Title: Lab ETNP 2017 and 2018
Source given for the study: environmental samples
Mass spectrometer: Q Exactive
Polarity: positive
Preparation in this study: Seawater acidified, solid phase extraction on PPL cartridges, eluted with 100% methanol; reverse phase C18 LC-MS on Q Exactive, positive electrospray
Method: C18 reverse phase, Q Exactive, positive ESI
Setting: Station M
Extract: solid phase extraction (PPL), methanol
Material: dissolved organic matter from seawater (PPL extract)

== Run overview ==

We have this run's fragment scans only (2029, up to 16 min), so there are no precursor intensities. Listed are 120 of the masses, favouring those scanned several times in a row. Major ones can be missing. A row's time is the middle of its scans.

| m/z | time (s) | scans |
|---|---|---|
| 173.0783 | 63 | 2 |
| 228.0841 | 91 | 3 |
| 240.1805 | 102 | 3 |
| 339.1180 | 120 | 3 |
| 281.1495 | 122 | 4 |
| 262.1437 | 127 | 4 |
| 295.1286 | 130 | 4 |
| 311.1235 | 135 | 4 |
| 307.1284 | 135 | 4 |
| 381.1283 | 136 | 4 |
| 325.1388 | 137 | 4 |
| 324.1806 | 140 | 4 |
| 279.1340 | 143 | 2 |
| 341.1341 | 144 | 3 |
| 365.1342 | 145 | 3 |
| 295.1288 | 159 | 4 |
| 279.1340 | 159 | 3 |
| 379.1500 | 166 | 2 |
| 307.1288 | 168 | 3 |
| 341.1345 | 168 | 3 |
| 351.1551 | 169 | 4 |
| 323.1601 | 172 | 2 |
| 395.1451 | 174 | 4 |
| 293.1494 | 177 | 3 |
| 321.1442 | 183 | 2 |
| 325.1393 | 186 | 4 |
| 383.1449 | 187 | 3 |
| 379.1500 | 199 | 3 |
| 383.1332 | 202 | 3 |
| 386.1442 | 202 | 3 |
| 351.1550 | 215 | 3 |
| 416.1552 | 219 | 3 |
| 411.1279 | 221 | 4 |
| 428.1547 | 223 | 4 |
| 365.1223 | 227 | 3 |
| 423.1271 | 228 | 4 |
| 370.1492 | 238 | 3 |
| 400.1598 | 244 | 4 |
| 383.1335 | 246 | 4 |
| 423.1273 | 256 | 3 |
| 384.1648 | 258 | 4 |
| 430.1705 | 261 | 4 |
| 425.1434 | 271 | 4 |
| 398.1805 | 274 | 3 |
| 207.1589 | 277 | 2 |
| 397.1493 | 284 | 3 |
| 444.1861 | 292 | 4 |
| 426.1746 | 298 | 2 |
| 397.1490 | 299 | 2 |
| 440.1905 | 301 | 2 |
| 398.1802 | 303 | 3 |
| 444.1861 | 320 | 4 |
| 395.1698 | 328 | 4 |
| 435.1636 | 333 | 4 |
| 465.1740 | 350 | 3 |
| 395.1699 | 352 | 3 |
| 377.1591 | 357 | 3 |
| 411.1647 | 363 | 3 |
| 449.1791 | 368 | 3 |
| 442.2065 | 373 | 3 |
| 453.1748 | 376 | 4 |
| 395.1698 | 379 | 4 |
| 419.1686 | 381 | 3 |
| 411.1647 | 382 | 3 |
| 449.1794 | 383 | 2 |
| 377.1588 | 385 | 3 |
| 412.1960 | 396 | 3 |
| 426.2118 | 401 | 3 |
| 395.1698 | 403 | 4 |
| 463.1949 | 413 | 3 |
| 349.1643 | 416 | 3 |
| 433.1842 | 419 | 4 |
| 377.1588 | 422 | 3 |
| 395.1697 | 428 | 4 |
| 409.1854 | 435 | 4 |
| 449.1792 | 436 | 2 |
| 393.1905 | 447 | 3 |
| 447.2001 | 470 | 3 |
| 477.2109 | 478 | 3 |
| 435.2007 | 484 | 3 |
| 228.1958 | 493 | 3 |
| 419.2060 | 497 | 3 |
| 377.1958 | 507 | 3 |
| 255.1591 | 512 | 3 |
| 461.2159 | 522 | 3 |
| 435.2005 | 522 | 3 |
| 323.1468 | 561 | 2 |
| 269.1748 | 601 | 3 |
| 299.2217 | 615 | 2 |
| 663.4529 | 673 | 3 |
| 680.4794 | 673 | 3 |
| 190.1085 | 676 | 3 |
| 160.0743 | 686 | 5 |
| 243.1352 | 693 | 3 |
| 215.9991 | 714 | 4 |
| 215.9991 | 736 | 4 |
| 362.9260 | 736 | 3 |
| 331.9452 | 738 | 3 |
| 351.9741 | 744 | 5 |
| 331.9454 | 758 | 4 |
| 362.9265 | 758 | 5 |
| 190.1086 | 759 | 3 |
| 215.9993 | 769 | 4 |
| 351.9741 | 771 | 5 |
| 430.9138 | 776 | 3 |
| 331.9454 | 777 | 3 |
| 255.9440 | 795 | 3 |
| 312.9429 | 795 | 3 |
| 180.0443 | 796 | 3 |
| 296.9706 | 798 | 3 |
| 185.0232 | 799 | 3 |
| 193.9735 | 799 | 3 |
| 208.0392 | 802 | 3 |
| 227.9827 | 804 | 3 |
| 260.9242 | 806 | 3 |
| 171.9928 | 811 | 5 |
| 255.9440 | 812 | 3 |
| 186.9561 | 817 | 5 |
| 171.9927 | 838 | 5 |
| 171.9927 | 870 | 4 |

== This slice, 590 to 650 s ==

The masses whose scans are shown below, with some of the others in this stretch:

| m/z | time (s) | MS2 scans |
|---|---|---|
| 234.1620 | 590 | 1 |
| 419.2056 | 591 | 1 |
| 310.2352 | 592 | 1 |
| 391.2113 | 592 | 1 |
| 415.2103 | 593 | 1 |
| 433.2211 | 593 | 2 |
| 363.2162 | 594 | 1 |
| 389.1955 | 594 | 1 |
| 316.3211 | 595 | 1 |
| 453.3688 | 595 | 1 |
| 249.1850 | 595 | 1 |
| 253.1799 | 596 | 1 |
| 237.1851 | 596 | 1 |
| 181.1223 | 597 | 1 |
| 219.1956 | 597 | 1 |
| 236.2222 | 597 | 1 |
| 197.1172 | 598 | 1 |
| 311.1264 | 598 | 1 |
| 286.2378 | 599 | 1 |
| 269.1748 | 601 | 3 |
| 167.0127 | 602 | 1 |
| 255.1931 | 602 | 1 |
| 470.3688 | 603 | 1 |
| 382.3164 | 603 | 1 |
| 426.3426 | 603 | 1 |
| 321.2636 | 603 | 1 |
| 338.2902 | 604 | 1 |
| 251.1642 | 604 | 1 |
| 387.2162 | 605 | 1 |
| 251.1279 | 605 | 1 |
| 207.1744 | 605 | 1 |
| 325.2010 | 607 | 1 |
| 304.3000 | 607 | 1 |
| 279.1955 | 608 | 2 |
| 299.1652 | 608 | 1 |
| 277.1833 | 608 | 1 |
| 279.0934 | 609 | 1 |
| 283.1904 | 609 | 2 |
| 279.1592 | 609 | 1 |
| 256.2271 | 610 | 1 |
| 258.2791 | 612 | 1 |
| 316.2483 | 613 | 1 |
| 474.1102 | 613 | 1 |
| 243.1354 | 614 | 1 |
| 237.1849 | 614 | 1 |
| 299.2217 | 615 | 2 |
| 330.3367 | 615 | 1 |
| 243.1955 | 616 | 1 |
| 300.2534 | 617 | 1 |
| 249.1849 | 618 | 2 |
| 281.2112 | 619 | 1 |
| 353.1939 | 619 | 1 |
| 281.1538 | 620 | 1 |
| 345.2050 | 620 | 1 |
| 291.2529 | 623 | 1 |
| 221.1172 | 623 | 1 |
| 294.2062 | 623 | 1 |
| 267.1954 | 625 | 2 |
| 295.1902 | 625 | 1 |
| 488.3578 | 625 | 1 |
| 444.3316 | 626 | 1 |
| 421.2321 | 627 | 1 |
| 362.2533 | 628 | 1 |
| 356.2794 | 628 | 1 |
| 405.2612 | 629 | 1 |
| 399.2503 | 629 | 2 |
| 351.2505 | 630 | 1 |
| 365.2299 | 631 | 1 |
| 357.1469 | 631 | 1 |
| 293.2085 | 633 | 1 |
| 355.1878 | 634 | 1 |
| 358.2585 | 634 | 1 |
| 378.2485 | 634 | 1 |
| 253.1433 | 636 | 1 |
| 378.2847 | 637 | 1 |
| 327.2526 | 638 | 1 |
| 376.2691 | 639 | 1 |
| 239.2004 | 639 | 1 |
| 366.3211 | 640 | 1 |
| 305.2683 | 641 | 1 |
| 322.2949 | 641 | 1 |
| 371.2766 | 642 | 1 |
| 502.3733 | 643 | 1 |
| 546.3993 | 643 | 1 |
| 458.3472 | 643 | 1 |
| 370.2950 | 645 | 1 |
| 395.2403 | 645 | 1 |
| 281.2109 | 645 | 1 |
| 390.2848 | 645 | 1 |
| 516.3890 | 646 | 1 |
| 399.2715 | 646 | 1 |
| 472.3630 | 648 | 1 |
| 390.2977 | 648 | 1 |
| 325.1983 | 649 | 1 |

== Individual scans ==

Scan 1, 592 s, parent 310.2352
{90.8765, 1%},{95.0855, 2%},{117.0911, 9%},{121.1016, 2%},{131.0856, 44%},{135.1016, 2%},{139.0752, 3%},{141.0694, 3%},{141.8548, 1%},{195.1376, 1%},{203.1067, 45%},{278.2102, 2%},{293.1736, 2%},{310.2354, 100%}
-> Likely formula C16H33NO3 ([M+Na]+, ion C16H33NNaO3+). This ion alone may not settle the call.
Peaks: m/z 117.0911 C6H13O2+ | m/z 131.0856 C10H11+ | m/z 135.1016 C6H15O3+ | m/z 139.0752 C8H11O2+ | m/z 310.2354 precursor

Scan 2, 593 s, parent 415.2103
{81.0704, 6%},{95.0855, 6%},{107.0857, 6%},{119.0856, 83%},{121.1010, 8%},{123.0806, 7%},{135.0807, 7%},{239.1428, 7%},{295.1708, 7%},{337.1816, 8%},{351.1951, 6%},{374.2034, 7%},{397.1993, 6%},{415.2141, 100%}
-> Fragments with one fitting formula: 135.0807 C9H11O+, 123.0806 C8H11O+, 121.1010 C9H13+, 119.0856 C9H11+, 107.0857 C8H11+, 95.0855 C7H11+, 81.0704 C6H9+.

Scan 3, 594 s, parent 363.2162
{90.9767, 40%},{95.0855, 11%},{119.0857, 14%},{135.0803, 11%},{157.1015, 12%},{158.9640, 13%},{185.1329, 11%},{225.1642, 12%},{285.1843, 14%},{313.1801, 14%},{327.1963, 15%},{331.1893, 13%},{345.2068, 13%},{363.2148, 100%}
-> Composition C21H31O5+; not identified further.
Peaks: m/z 95.0855 C7H11+ | m/z 119.0857 C9H11+ | m/z 135.0803 C9H11O+ | m/z 157.1015 C12H13+ | m/z 185.1329 C14H17+ | m/z 225.1642 C17H21+ | m/z 285.1843 C19H25O2+ | m/z 313.1801 C20H25O3+ | m/z 327.1963 C21H27O3+ | m/z 345.2068 C21H29O4+ | m/z 363.2148 precursor

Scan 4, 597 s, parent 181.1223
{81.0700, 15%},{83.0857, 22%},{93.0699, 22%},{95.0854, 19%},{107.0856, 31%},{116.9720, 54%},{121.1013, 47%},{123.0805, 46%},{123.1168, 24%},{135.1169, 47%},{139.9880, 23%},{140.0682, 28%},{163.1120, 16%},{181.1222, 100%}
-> Likely formula C11H16O2 ([M+H]+, ion C11H17O2+).
Peaks: m/z 81.0700 C6H9+ | m/z 83.0857 C6H11+ | m/z 93.0699 C7H9+ | m/z 95.0854 C7H11+ | m/z 107.0856 C8H11+ | m/z 121.1013 C9H13+ | m/z 123.0805 C8H11O+ | m/z 123.1168 C9H15+ | m/z 135.1169 C10H15+ | m/z 163.1120 C11H15O+ | m/z 181.1222 precursor

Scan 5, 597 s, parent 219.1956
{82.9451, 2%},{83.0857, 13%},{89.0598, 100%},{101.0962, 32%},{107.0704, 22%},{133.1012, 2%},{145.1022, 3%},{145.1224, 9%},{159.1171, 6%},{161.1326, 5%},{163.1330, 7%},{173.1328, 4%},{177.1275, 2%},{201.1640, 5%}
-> [M+H]+ of C12H26O3; a weak lead is 1-[2-(2-butoxyethoxy)ethoxy]butane, CCCCOCCOCCOCCCC or something close to it.
Peaks: m/z 83.0857 C6H11+ | m/z 101.0962 C6H13O+ | m/z 107.0704 C4H11O3+ | m/z 145.1224 C8H17O2+ | m/z 163.1330 C8H19O3+

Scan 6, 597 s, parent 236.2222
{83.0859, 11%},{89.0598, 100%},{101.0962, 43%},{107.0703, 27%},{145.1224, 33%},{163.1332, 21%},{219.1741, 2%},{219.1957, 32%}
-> Appears at about the same time as scan 5, and together they fit one molecule, C12H26O3, as [M+H]+ there and [M+NH4]+ here. [M+NH4]+ of C12H26O3, probably 1-[2-(2-butoxyethoxy)ethoxy]butane, CCCCOCCOCCOCCCC.
Possible structures for C12H26O3 [M+NH4]+ (probability): 1-[2-(2-butoxyethoxy)ethoxy]butane, CCCCOCCOCCOCCCC 0.80 | something else 0.20
Peaks: m/z 83.0859 C6H11+ | m/z 101.0962 C6H13O+ | m/z 107.0703 C4H11O3+ | m/z 163.1332 C8H19O3+ | m/z 219.1957 C12H27O3+

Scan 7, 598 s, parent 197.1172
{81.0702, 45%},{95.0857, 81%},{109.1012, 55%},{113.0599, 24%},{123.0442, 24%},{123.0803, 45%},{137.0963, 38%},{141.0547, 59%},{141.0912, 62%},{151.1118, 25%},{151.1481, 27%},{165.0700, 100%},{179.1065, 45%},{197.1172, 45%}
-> Composition C11H17O3+; not identified further.
Peaks: m/z 81.0702 C6H9+ | m/z 95.0857 C7H11+ | m/z 109.1012 C8H13+ | m/z 113.0599 C6H9O2+ | m/z 123.0442 C7H7O2+ | m/z 123.0803 C8H11O+ | m/z 137.0963 C9H13O+ | m/z 141.0547 C7H9O3+ | m/z 141.0912 C8H13O2+ | m/z 151.1118 C10H15O+ | m/z 179.1065 C11H15O2+ | m/z 197.1172 precursor

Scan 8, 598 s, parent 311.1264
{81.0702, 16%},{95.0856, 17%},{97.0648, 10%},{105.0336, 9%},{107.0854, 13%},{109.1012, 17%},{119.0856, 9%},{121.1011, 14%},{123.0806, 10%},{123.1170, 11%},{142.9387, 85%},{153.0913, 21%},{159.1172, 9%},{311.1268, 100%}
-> Fragments with one fitting formula: 159.1172 C12H15+, 153.0913 C9H13O2+, 123.1170 C9H15+, 123.0806 C8H11O+, 121.1011 C9H13+, 119.0856 C9H11+, 109.1012 C8H13+, 107.0854 C8H11+, 97.0648 C6H9O+, 95.0856 C7H11+, 81.0702 C6H9+.

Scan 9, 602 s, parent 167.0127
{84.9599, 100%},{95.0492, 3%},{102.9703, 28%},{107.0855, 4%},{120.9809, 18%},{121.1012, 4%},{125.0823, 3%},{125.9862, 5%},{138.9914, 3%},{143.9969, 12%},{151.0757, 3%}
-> Reads as inorganic or metal-containing ion.

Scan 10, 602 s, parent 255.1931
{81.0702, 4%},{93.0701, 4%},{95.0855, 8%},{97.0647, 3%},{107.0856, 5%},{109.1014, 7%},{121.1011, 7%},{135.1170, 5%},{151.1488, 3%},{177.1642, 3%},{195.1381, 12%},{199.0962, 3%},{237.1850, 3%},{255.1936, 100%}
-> Composition C13H28NaO3+; not identified further. This ion alone may not settle the call.

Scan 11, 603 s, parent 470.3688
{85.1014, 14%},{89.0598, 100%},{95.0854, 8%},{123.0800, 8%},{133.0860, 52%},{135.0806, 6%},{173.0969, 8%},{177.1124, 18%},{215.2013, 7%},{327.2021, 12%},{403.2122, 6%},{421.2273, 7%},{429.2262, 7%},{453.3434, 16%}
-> Tentatively CCCCCCCCCOCCOCCOCCOCCOCCOCCOCCO (C23H48O8, [M+NH4]+).
Possible structures for C23H48O8 [M+NH4]+ (probability): CCCCCCCCCOCCOCCOCCOCCOCCOCCOCCO 0.59 | something else 0.41
Peaks: m/z 85.1014 C6H13+ | m/z 89.0598 C4H9O2+ | m/z 95.0854 C7H11+ | m/z 123.0800 C8H11O+ | m/z 133.0860 C6H13O3+ | m/z 135.0806 C9H11O+ | m/z 173.0969 C12H13O+ | m/z 177.1124 C8H17O4+ | m/z 215.2013 C13H27O2+ | m/z 327.2021 C14H31O8+ | m/z 453.3434 C23H49O8+

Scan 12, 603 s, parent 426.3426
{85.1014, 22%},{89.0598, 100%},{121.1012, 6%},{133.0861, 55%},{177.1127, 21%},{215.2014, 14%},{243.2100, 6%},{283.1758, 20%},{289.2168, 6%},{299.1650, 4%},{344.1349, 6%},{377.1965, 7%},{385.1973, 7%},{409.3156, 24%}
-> Tentatively CCCCCCCCCOCCOCCOCCOCCOCCOCCO (C21H44O7, [M+NH4]+).
Possible structures for C21H44O7 [M+NH4]+ (probability): CCCCCCCCCOCCOCCOCCOCCOCCOCCO 0.63 | something else 0.37
Peaks: m/z 85.1014 C6H13+ | m/z 89.0598 C4H9O2+ | m/z 121.1012 C9H13+ | m/z 133.0861 C6H13O3+ | m/z 177.1127 C8H17O4+ | m/z 215.2014 C13H27O2+ | m/z 283.1758 C12H27O7+ | m/z 409.3156 C21H45O7+

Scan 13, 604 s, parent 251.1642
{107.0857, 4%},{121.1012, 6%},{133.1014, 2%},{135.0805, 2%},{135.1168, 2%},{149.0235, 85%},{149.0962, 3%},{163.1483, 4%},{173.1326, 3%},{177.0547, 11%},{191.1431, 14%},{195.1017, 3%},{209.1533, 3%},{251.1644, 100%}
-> Likely formula C15H22O3 ([M+H]+, ion C15H23O3+).

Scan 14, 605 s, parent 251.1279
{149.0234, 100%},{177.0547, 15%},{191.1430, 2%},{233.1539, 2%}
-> Likely formula C14H18O4 ([M+H]+, ion C14H19O4+).
Possible structures for C14H18O4 [M+H]+ (probability): 2-O-butyl 1-O-ethyl benzene-1,2-dicarboxylate, CCCCOC(=O)c1ccccc1C(=O)OCC 0.26 | something else 0.74
Peaks: m/z 149.0234 C8H5O3+ | m/z 177.0547 C10H9O3+

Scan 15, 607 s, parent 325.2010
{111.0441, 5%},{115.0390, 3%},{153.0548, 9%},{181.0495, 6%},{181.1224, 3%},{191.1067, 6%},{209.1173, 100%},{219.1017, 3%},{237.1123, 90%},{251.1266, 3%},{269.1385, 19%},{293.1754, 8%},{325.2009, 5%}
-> Tentative composition C18H29O5+.
Peaks: m/z 111.0441 C6H7O2+ | m/z 153.0548 C8H9O3+ | m/z 181.0495 C9H9O4+ | m/z 191.1067 C12H15O2+ | m/z 209.1173 C12H17O3+ | m/z 237.1123 C13H17O4+ | m/z 269.1385 C14H21O5+ | m/z 293.1754 C17H25O4+ | m/z 325.2009 precursor

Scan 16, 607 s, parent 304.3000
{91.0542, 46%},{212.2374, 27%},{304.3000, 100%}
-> [M]+ of C21H38N: Benzododecinium, CCCCCCCCCCCC[N+](C)(C)Cc1ccccc1, or an isomer much like it. Likely class: Benzene and substituted derivatives.
Peaks: m/z 91.0542 C7H7+ | m/z 212.2374 C14H30N+ | m/z 304.3000 precursor

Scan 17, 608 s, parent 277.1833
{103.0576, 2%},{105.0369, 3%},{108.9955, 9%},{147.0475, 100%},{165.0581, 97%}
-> Ranked ion formulas (unconfirmed): C14H29O3S+, score 0.61. If right, neutral C14H28O3S, [M+H]+. Under C14H29O3S+: fragments: 165.0581 C6H13O3S+, 147.0475 C6H11O2S+, 108.9955 C2H5O3S+.

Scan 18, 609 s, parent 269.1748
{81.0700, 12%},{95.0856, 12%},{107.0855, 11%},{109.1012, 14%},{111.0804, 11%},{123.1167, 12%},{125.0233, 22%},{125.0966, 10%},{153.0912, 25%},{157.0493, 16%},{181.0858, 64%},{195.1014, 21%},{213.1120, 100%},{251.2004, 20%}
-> Composition C15H25O4+; not identified further.
Peaks: m/z 81.0700 C6H9+ | m/z 95.0856 C7H11+ | m/z 107.0855 C8H11+ | m/z 109.1012 C8H13+ | m/z 111.0804 C7H11O+ | m/z 123.1167 C9H15+ | m/z 125.0233 C6H5O3+ | m/z 125.0966 C8H13O+ | m/z 153.0912 C9H13O2+ | m/z 157.0493 C7H9O4+ | m/z 181.0858 C10H13O3+ | m/z 195.1014 C11H15O3+ | m/z 213.1120 C11H17O4+

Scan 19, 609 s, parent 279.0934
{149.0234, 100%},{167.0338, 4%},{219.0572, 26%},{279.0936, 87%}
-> Composition C18H16OP+; not identified further. A better scan would help confirm this. Much of the strong signal is not assigned to this ion.

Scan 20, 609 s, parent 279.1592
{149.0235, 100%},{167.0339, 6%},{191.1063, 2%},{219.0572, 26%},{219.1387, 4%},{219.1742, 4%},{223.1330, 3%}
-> Likely Dibutyl phthalate, CCCCOC(=O)c1ccccc1C(=O)OCCCC or a close isomer (C16H22O4, [M+H]+).
Peaks: m/z 149.0235 C8H5O3+ | m/z 167.0339 C8H7O4+

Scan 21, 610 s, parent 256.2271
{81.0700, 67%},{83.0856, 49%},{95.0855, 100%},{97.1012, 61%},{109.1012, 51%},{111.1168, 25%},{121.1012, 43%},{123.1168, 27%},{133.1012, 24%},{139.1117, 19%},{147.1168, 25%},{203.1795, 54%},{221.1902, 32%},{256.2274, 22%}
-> Composition C15H30NO2+; not identified further.
Peaks: m/z 81.0700 C6H9+ | m/z 83.0856 C6H11+ | m/z 95.0855 C7H11+ | m/z 97.1012 C7H13+ | m/z 109.1012 C8H13+ | m/z 111.1168 C8H15+ | m/z 121.1012 C9H13+ | m/z 123.1168 C9H15+ | m/z 133.1012 C10H13+ | m/z 139.1117 C9H15O+ | m/z 203.1795 C15H23+ | m/z 221.1902 C15H25O+ | m/z 256.2274 precursor

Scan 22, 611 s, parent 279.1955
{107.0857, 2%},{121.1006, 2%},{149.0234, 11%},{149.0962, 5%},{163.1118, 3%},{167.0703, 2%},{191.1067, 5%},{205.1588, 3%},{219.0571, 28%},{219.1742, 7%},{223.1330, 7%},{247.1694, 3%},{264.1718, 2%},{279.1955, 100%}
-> Likely formula C17H26O3 ([M+H]+, ion C17H27O3+).

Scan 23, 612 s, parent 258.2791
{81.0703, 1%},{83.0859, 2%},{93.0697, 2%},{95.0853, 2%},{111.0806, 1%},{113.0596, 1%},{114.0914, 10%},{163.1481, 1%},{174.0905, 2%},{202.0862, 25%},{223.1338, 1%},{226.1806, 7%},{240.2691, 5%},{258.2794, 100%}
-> Composition C16H36NO+; not identified further. A better scan would help confirm this.

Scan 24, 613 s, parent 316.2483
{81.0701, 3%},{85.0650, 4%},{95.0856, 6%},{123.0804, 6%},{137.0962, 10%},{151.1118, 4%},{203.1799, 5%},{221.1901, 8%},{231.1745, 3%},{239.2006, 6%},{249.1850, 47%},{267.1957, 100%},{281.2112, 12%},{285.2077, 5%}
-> Composition C17H34NO4+; not identified further.
Peaks: m/z 95.0856 C7H11+ | m/z 123.0804 C8H11O+ | m/z 137.0962 C9H13O+ | m/z 151.1118 C10H15O+ | m/z 203.1799 C15H23+ | m/z 221.1901 C15H25O+ | m/z 239.2006 C15H27O2+ | m/z 249.1850 C16H25O2+ | m/z 267.1957 C16H27O3+ | m/z 281.2112 C17H29O3+

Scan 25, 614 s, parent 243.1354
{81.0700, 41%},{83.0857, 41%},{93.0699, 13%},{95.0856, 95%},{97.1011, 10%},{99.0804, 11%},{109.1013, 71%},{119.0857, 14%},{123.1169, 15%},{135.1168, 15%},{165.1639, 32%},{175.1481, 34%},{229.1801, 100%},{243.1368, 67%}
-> Composition C14H20NaO2+; not identified further. This ion alone may not settle the call.
Peaks: m/z 81.0700 C6H9+ | m/z 83.0857 C6H11+ | m/z 93.0699 C7H9+ | m/z 95.0856 C7H11+ | m/z 97.1011 C7H13+ | m/z 99.0804 C6H11O+ | m/z 109.1013 C8H13+ | m/z 119.0857 C9H11+ | m/z 123.1169 C9H15+ | m/z 135.1168 C10H15+ | m/z 175.1481 C13H19+ | m/z 243.1368 precursor

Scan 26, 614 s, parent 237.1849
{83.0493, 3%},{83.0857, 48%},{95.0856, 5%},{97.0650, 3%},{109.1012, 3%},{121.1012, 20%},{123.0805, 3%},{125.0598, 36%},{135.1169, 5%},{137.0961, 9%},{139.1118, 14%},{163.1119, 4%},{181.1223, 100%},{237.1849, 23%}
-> Likely formula C15H24O2 ([M+H]+, ion C15H25O2+).
Possible structures for C15H24O2 [M+H]+ (probability): BHT-OH, CC1(O)C=C(C(C)(C)C)C(=O)C(C(C)(C)C)=C1 0.10 | something else 0.90
Peaks: m/z 83.0857 C6H11+ | m/z 95.0856 C7H11+ | m/z 121.1012 C9H13+ | m/z 125.0598 C7H9O2+ | m/z 135.1169 C10H15+ | m/z 137.0961 C9H13O+ | m/z 139.1118 C9H15O+ | m/z 181.1223 C11H17O2+ | m/z 237.1849 precursor

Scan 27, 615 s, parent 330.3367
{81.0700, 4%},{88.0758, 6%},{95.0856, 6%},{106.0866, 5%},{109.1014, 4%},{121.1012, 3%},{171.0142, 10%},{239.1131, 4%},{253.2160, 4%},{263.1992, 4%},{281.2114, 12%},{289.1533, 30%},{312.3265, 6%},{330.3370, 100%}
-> Tentative composition C20H44NO2+.

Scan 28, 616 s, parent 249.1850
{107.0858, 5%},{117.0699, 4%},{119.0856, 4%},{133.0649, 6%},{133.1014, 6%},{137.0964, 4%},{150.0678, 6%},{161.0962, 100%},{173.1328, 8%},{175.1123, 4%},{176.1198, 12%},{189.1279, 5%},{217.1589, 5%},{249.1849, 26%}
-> Tentative composition C16H25O2+.
Peaks: m/z 107.0858 C8H11+ | m/z 117.0699 C9H9+ | m/z 119.0856 C9H11+ | m/z 133.0649 C9H9O+ | m/z 133.1014 C10H13+ | m/z 137.0964 C9H13O+ | m/z 161.0962 C11H13O+ | m/z 173.1328 C13H17+ | m/z 176.1198 C12H16O+• | m/z 189.1279 C13H17O+ | m/z 217.1589 C15H21O+ | m/z 249.1849 precursor

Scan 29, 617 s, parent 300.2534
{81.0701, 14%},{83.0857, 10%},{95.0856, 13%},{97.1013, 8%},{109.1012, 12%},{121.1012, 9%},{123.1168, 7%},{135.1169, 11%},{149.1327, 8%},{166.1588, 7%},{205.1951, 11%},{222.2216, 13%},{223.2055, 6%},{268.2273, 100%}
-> Likely formula C17H33NO3 ([M+H]+, ion C17H34NO3+).
Peaks: m/z 81.0701 C6H9+ | m/z 83.0857 C6H11+ | m/z 95.0856 C7H11+ | m/z 97.1013 C7H13+ | m/z 109.1012 C8H13+ | m/z 121.1012 C9H13+ | m/z 123.1168 C9H15+ | m/z 135.1169 C10H15+ | m/z 149.1327 C11H17+ | m/z 166.1588 C11H20N+ | m/z 205.1951 C15H25+ | m/z 222.2216 C15H28N+ | m/z 223.2055 C15H27O+ | m/z 268.2273 C16H30NO2+

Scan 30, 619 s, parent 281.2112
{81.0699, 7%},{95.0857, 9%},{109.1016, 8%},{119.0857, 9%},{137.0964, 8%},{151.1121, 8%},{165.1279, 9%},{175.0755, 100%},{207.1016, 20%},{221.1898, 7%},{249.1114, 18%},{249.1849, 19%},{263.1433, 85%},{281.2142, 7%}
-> Tentative composition C17H29O3+. Much of the strong signal is not assigned to this ion.

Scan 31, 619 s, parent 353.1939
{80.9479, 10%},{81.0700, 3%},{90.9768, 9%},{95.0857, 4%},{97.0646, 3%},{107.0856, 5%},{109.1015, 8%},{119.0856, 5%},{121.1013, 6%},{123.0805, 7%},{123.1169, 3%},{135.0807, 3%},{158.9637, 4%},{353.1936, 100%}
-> Likely formula C17H30O6 ([M+Na]+, ion C17H30NaO6+). This ion alone may not settle the call.
Peaks: m/z 81.0700 C6H9+ | m/z 95.0857 C7H11+ | m/z 97.0646 C6H9O+ | m/z 107.0856 C8H11+ | m/z 109.1015 C8H13+ | m/z 119.0856 C9H11+ | m/z 121.1013 C9H13+ | m/z 123.0805 C8H11O+ | m/z 123.1169 C9H15+ | m/z 135.0807 C9H11O+ | m/z 353.1936 precursor

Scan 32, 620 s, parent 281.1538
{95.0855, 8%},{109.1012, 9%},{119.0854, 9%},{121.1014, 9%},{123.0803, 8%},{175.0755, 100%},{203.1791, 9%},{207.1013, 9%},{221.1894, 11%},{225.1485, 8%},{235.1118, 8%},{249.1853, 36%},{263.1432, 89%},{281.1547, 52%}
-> Likely formula C19H20O2 ([M+H]+, ion C19H21O2+).
Peaks: m/z 95.0855 C7H11+ | m/z 109.1012 C8H13+ | m/z 119.0854 C9H11+ | m/z 121.1014 C9H13+ | m/z 123.0803 C8H11O+ | m/z 175.0755 C11H11O2+ | m/z 235.1118 C17H15O+ | m/z 263.1432 C19H19O+ | m/z 281.1547 precursor

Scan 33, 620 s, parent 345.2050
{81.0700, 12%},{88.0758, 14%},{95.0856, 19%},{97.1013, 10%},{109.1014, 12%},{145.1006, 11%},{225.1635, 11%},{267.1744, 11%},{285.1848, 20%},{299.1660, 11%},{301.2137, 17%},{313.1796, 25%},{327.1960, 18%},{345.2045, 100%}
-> Composition C21H29O4+; not identified further.
Peaks: m/z 81.0700 C6H9+ | m/z 95.0856 C7H11+ | m/z 97.1013 C7H13+ | m/z 109.1014 C8H13+ | m/z 145.1006 C11H13+ | m/z 225.1635 C17H21+ | m/z 267.1744 C19H23O+ | m/z 285.1848 C19H25O2+ | m/z 313.1796 C20H25O3+ | m/z 327.1960 C21H27O3+ | m/z 345.2045 precursor

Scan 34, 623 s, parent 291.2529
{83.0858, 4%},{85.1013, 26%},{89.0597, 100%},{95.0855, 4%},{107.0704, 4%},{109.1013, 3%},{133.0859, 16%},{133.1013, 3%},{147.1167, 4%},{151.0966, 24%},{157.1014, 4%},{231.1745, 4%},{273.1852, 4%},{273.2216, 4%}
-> Likely formula C16H34O4 ([M+H]+, ion C16H35O4+).
Peaks: m/z 85.1013 C6H13+ | m/z 107.0704 C4H11O3+ | m/z 151.0966 C6H15O4+

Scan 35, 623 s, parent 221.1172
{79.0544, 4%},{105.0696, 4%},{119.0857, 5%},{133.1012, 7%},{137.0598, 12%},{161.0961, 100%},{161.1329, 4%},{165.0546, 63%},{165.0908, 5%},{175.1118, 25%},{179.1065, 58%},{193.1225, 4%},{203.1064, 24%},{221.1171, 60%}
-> Composition C13H17O3+; not identified further.
Peaks: m/z 79.0544 C6H7+ | m/z 119.0857 C9H11+ | m/z 133.1012 C10H13+ | m/z 137.0598 C8H9O2+ | m/z 161.0961 C11H13O+ | m/z 165.0546 C9H9O3+ | m/z 165.0908 C10H13O2+ | m/z 175.1118 C12H15O+ | m/z 179.1065 C11H15O2+ | m/z 203.1064 C13H15O2+ | m/z 221.1171 precursor

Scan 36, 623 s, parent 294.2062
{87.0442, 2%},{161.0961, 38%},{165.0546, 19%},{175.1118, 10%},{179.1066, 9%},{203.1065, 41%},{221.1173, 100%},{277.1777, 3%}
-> Composition C17H28NO3+; not identified further.
Peaks: m/z 161.0961 C11H13O+ | m/z 165.0546 C9H9O3+ | m/z 175.1118 C12H15O+ | m/z 179.1066 C11H15O2+ | m/z 221.1173 C13H17O3+

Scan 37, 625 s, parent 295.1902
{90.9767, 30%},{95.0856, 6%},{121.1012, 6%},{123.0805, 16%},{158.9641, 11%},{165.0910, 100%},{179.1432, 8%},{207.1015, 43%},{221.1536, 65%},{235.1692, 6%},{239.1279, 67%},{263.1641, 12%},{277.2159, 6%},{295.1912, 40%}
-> Likely formula C17H26O4 ([M+H]+, ion C17H27O4+).
Peaks: m/z 95.0856 C7H11+ | m/z 121.1012 C9H13+ | m/z 123.0805 C8H11O+ | m/z 165.0910 C10H13O2+ | m/z 179.1432 C12H19O+ | m/z 207.1015 C12H15O3+ | m/z 221.1536 C14H21O2+ | m/z 235.1692 C15H23O2+ | m/z 239.1279 C13H19O4+ | m/z 263.1641 C16H23O3+ | m/z 295.1912 precursor

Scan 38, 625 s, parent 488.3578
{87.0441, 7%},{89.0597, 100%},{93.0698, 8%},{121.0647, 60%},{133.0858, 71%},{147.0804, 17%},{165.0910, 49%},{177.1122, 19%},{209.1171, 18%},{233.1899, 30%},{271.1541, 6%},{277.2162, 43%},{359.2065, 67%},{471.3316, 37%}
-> [M+NH4]+ of C26H46O7, probably CC(C)(C)CC(C)(C)c1ccc(OCCOCCOCCOCCOCCOCCO)cc1. Likely class: Benzene and substituted derivatives.
Possible structures for C26H46O7 [M+NH4]+ (probability): CC(C)(C)CC(C)(C)c1ccc(OCCOCCOCCOCCOCCOCCO)cc1 0.78 | something else 0.22
Peaks: m/z 87.0441 C4H7O2+ | m/z 93.0698 C7H9+ | m/z 121.0647 C8H9O+ | m/z 147.0804 C10H11O+ | m/z 165.0910 C10H13O2+ | m/z 209.1171 C12H17O3+ | m/z 233.1899 C16H25O+ | m/z 271.1541 C14H23O5+ | m/z 359.2065 C18H31O7+ | m/z 471.3316 C26H47O7+

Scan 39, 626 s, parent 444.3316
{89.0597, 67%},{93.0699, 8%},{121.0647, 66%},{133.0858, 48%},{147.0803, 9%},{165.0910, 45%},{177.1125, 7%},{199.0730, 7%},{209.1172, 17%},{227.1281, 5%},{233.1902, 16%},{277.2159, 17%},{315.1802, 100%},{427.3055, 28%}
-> [M+NH4]+ of C24H42O6, probably CC(C)(C)CC(C)(C)c1ccc(OCCOCCOCCOCCOCCO)cc1.
Possible structures for C24H42O6 [M+NH4]+ (probability): CC(C)(C)CC(C)(C)c1ccc(OCCOCCOCCOCCOCCO)cc1 0.76 | something else 0.24
Peaks: m/z 93.0699 C7H9+ | m/z 121.0647 C8H9O+ | m/z 147.0803 C10H11O+ | m/z 165.0910 C10H13O2+ | m/z 209.1172 C12H17O3+ | m/z 227.1281 C12H19O4+ | m/z 233.1902 C16H25O+ | m/z 315.1802 C16H27O6+ | m/z 427.3055 C24H43O6+

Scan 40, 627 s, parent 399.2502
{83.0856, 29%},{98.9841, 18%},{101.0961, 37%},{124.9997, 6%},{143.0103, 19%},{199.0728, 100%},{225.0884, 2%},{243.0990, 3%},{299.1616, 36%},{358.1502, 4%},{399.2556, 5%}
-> Neutral formula C18H39O7P ([M+H]+); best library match Tri(butoxyethyl)phosphate, SMILES CCCCOCCOP(=O)(OCCOCCCC)OCCOCCCC.
Peaks: m/z 83.0856 C6H11+ | m/z 98.9841 H4O4P+ | m/z 101.0961 C6H13O+ | m/z 124.9997 C2H6O4P+ | m/z 143.0103 C2H8O5P+ | m/z 199.0728 C6H16O5P+ | m/z 225.0884 C8H18O5P+ | m/z 243.0990 C8H20O6P+ | m/z 299.1616 C12H28O6P+

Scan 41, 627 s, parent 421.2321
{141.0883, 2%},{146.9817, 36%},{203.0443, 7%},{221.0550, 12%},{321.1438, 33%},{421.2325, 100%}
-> Appears at about the same time as scan 40, and together they fit one molecule, C18H39O7P, as [M+H]+ there and [M+Na]+ here. So this ion is probably C18H39NaO7P+.
Possible structures for C18H39O7P [M+Na]+ (probability): Tri(butoxyethyl)phosphate, CCCCOCCOP(=O)(OCCOCCCC)OCCOCCCC 0.17 | something else 0.83
Peaks: m/z 141.0883 C6H14NaO2+ | m/z 146.9817 C2H5NaO4P+ | m/z 203.0443 C6H13NaO4P+ | m/z 221.0550 C6H15NaO5P+ | m/z 321.1438 C12H27NaO6P+ | m/z 421.2325 precursor

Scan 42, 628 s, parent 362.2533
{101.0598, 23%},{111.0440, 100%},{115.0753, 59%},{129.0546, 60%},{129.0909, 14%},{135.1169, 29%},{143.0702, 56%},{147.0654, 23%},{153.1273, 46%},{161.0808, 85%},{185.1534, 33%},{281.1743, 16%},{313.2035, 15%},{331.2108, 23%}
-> Likely formula C18H32O6 ([M+NH4]+, ion C18H36NO6+).
Peaks: m/z 101.0598 C5H9O2+ | m/z 111.0440 C6H7O2+ | m/z 115.0753 C6H11O2+ | m/z 129.0546 C6H9O3+ | m/z 129.0909 C7H13O2+ | m/z 135.1169 C10H15+ | m/z 143.0702 C7H11O3+ | m/z 147.0654 C6H11O4+ | m/z 153.1273 C10H17O+ | m/z 161.0808 C7H13O4+ | m/z 185.1534 C11H21O2+ | m/z 281.1743 C16H25O4+ | m/z 331.2108 C17H31O6+

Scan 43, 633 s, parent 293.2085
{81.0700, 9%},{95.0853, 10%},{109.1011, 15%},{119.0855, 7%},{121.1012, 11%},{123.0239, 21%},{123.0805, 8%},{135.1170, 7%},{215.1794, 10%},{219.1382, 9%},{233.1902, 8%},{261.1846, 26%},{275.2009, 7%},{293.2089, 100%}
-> Likely formula C16H30O3 ([M+Na]+, ion C16H30NaO3+). This ion alone may not settle the call.
Peaks: m/z 81.0700 C6H9+ | m/z 95.0853 C7H11+ | m/z 109.1011 C8H13+ | m/z 119.0855 C9H11+ | m/z 121.1012 C9H13+ | m/z 123.0805 C8H11O+ | m/z 135.1170 C10H15+ | m/z 215.1794 C16H23+ | m/z 233.1902 C16H25O+ | m/z 293.2089 precursor

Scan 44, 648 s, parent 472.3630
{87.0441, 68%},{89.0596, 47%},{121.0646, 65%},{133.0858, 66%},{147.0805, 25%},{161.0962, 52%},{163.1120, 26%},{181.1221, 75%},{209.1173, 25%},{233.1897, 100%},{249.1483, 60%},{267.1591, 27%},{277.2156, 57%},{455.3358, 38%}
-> [M+NH4]+ of C26H46O6; a weak lead is CCOCCOCCOCCOCCOCCOc1ccc(C(C)(C)CC(C)(C)C)cc1 or something close to it.
Possible structures for C26H46O6 [M+NH4]+ (probability): CCOCCOCCOCCOCCOCCOc1ccc(C(C)(C)CC(C)(C)C)cc1 0.18 | CCC(C)(C)c1ccc(OCCOCCOCCOCCOCCO)c(C(C)(C)CC)c1 0.11 | something else 0.71
Peaks: m/z 87.0441 C4H7O2+ | m/z 121.0646 C8H9O+ | m/z 147.0805 C10H11O+ | m/z 161.0962 C11H13O+ | m/z 163.1120 C11H15O+ | m/z 181.1221 C11H17O2+ | m/z 209.1173 C12H17O3+ | m/z 233.1897 C16H25O+ | m/z 249.1483 C15H21O3+ | m/z 455.3358 C26H47O6+

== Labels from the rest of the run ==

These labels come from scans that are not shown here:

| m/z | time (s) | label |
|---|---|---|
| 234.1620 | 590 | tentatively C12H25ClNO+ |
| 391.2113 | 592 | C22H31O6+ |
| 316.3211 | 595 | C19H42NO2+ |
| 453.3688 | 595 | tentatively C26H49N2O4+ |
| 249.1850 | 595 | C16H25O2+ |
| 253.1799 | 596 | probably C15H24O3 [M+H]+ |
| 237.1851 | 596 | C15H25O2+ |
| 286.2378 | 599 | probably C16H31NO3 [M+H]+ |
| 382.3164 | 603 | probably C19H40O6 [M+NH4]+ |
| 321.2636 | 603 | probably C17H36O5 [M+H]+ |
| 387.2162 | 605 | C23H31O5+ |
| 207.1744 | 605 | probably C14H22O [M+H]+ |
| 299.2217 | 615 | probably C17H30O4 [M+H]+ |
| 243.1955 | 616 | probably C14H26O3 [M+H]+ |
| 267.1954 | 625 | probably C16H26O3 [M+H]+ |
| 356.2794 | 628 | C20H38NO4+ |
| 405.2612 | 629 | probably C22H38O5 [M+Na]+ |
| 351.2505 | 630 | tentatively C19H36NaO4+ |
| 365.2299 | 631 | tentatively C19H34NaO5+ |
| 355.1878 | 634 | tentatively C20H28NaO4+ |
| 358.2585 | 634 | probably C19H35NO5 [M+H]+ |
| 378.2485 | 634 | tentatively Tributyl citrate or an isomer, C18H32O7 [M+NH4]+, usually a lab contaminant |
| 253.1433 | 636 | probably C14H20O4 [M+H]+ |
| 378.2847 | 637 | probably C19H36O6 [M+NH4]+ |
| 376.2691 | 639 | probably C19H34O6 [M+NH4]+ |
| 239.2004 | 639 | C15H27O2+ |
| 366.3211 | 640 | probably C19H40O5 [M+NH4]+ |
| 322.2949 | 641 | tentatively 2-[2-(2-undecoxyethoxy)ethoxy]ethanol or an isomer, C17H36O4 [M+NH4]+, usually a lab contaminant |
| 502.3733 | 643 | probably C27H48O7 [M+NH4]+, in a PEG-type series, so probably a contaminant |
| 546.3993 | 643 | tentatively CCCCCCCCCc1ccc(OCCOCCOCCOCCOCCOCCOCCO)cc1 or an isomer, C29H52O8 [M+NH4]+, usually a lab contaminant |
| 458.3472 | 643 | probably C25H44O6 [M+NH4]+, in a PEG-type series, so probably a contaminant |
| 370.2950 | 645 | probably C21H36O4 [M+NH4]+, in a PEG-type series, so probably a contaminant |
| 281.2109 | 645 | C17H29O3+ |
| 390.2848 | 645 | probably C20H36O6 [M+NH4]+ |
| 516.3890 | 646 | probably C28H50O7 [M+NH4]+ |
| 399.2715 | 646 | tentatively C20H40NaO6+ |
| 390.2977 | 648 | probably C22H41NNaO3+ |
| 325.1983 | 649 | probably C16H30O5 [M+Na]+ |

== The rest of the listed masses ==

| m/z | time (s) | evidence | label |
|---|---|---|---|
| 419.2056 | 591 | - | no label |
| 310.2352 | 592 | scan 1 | probably C16H33NO3 [M+Na]+ |
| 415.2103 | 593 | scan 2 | no label |
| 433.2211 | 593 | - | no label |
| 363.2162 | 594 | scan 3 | C21H31O5+ |
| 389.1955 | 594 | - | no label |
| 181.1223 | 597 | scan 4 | probably C11H16O2 [M+H]+ |
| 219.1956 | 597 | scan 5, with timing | probably [M+H]+ of the molecule that gives 236.2222 (likely 1-[2-(2-butoxyethoxy)ethoxy]butane), usually a lab contaminant |
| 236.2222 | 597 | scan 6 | likely 1-[2-(2-butoxyethoxy)ethoxy]butane, C12H26O3 [M+NH4]+, usually a lab contaminant |
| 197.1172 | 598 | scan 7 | C11H17O3+ |
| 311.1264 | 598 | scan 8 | no label |
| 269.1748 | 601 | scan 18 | C15H25O4+ |
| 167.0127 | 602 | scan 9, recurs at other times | probably an inorganic or metal-containing ion (perhaps background, or a peak's tail) |
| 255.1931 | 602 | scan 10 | probably C13H28NaO3+ |
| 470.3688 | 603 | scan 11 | tentatively CCCCCCCCCOCCOCCOCCOCCOCCOCCOCCO, C23H48O8 [M+NH4]+, usually a lab contaminant |
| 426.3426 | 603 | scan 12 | tentatively CCCCCCCCCOCCOCCOCCOCCOCCOCCO, C21H44O7 [M+NH4]+, usually a lab contaminant |
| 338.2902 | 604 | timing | probably [M+NH4]+ of the molecule that gives 321.2636 (C17H36O5) |
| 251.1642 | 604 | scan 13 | probably C15H22O3 [M+H]+ |
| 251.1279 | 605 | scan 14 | probably C14H18O4 [M+H]+ |
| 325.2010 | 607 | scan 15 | tentatively C18H29O5+ |
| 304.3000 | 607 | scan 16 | Benzododecinium or an isomer, C21H38N [M]+, usually a lab contaminant |
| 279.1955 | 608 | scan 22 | probably C17H26O3 [M+H]+ |
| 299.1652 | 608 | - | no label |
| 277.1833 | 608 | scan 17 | no label |
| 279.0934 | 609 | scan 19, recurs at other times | probably C18H16OP+ (the spectrum may be mixed) (perhaps background, or a peak's tail) |
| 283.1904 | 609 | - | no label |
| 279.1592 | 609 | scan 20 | likely Dibutyl phthalate or an isomer, C16H22O4 [M+H]+, usually a lab contaminant |
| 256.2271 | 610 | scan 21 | C15H30NO2+ |
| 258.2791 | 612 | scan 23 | probably C16H36NO+ |
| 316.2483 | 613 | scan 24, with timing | probably [M+NH4]+ of the molecule that gives 299.2217 (C17H30O4) |
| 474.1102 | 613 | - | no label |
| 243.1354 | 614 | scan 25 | probably C14H20NaO2+ |
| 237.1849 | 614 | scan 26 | probably C15H24O2 [M+H]+ |
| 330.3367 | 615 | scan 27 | tentatively C20H44NO2+ |
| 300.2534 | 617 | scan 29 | probably C17H33NO3 [M+H]+ |
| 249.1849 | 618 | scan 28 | tentatively C16H25O2+ |
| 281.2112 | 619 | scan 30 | tentatively C17H29O3+ (the spectrum may be mixed) |
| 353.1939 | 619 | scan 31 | probably C17H30O6 [M+Na]+ |
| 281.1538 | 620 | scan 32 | probably C19H20O2 [M+H]+ |
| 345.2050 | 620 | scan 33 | C21H29O4+ |
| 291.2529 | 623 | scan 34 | probably C16H34O4 [M+H]+ |
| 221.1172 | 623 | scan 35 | C13H17O3+ |
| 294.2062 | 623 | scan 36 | C17H28NO3+ |
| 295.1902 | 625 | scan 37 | probably C17H26O4 [M+H]+ |
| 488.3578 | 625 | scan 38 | likely CC(C)(C)CC(C)(C)c1ccc(OCCOCCOCCOCCOCCOCCO)cc1, C26H46O7 [M+NH4]+, usually a lab contaminant |
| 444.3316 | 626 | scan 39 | likely CC(C)(C)CC(C)(C)c1ccc(OCCOCCOCCOCCOCCO)cc1, C24H42O6 [M+NH4]+, usually a lab contaminant |
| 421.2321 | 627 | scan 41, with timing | probably [M+Na]+ of the molecule that gives 399.2503 (putatively Tri(butoxyethyl)phosphate), usually a lab contaminant |
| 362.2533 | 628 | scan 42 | probably C18H32O6 [M+NH4]+ |
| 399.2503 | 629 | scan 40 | putatively Tri(butoxyethyl)phosphate, C18H39O7P [M+H]+, usually a lab contaminant |
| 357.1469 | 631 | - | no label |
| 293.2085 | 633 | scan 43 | probably C16H30O3 [M+Na]+ |
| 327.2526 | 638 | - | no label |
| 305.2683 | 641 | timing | probably [M+H]+ of the molecule that gives 322.2949 (tentatively 2-[2-(2-undecoxyethoxy)ethoxy]ethanol or an isomer), usually a lab contaminant |
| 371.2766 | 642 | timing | probably [M+Na]+ of the molecule that gives 366.3211 (C19H40O5) |
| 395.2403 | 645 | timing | probably [M+Na]+ of the molecule that gives 390.2848 (C20H36O6) |
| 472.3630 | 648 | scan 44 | tentatively CCOCCOCCOCCOCCOCCOc1ccc(C(C)(C)CC(C)(C)C)cc1 or an isomer, C26H46O6 [M+NH4]+, usually a lab contaminant |

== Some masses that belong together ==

- At 597 s, 2 masses probably come from one molecule, likely 1-[2-(2-butoxyethoxy)ethoxy]butane (C12H26O3), usually a lab contaminant: 236.2222 [M+NH4]+ and 219.1956 [M+H]+.
- At 603 s, 2 masses probably come from one molecule, C17H36O5: 321.2636 [M+H]+ and 338.2902 [M+NH4]+.
- At 615 s, 2 masses probably come from one molecule, C17H30O4: 299.2217 [M+H]+ and 316.2483 [M+NH4]+.
- At 629 s, 2 masses probably come from one molecule, putatively Tri(butoxyethyl)phosphate (C18H39O7P), usually a lab contaminant: 399.2503 [M+H]+ and 421.2321 [M+Na]+.
- At 640 s, 2 masses probably come from one molecule, C19H40O5: 366.3211 [M+NH4]+ and 371.2766 [M+Na]+.
- At 641 s, 2 masses probably come from one molecule, tentatively 2-[2-(2-undecoxyethoxy)ethoxy]ethanol or an isomer (C17H36O4), usually a lab contaminant: 322.2949 [M+NH4]+ and 305.2683 [M+H]+.
- At 645 s, 2 masses probably come from one molecule, C20H36O6: 390.2848 [M+NH4]+ and 395.2403 [M+Na]+.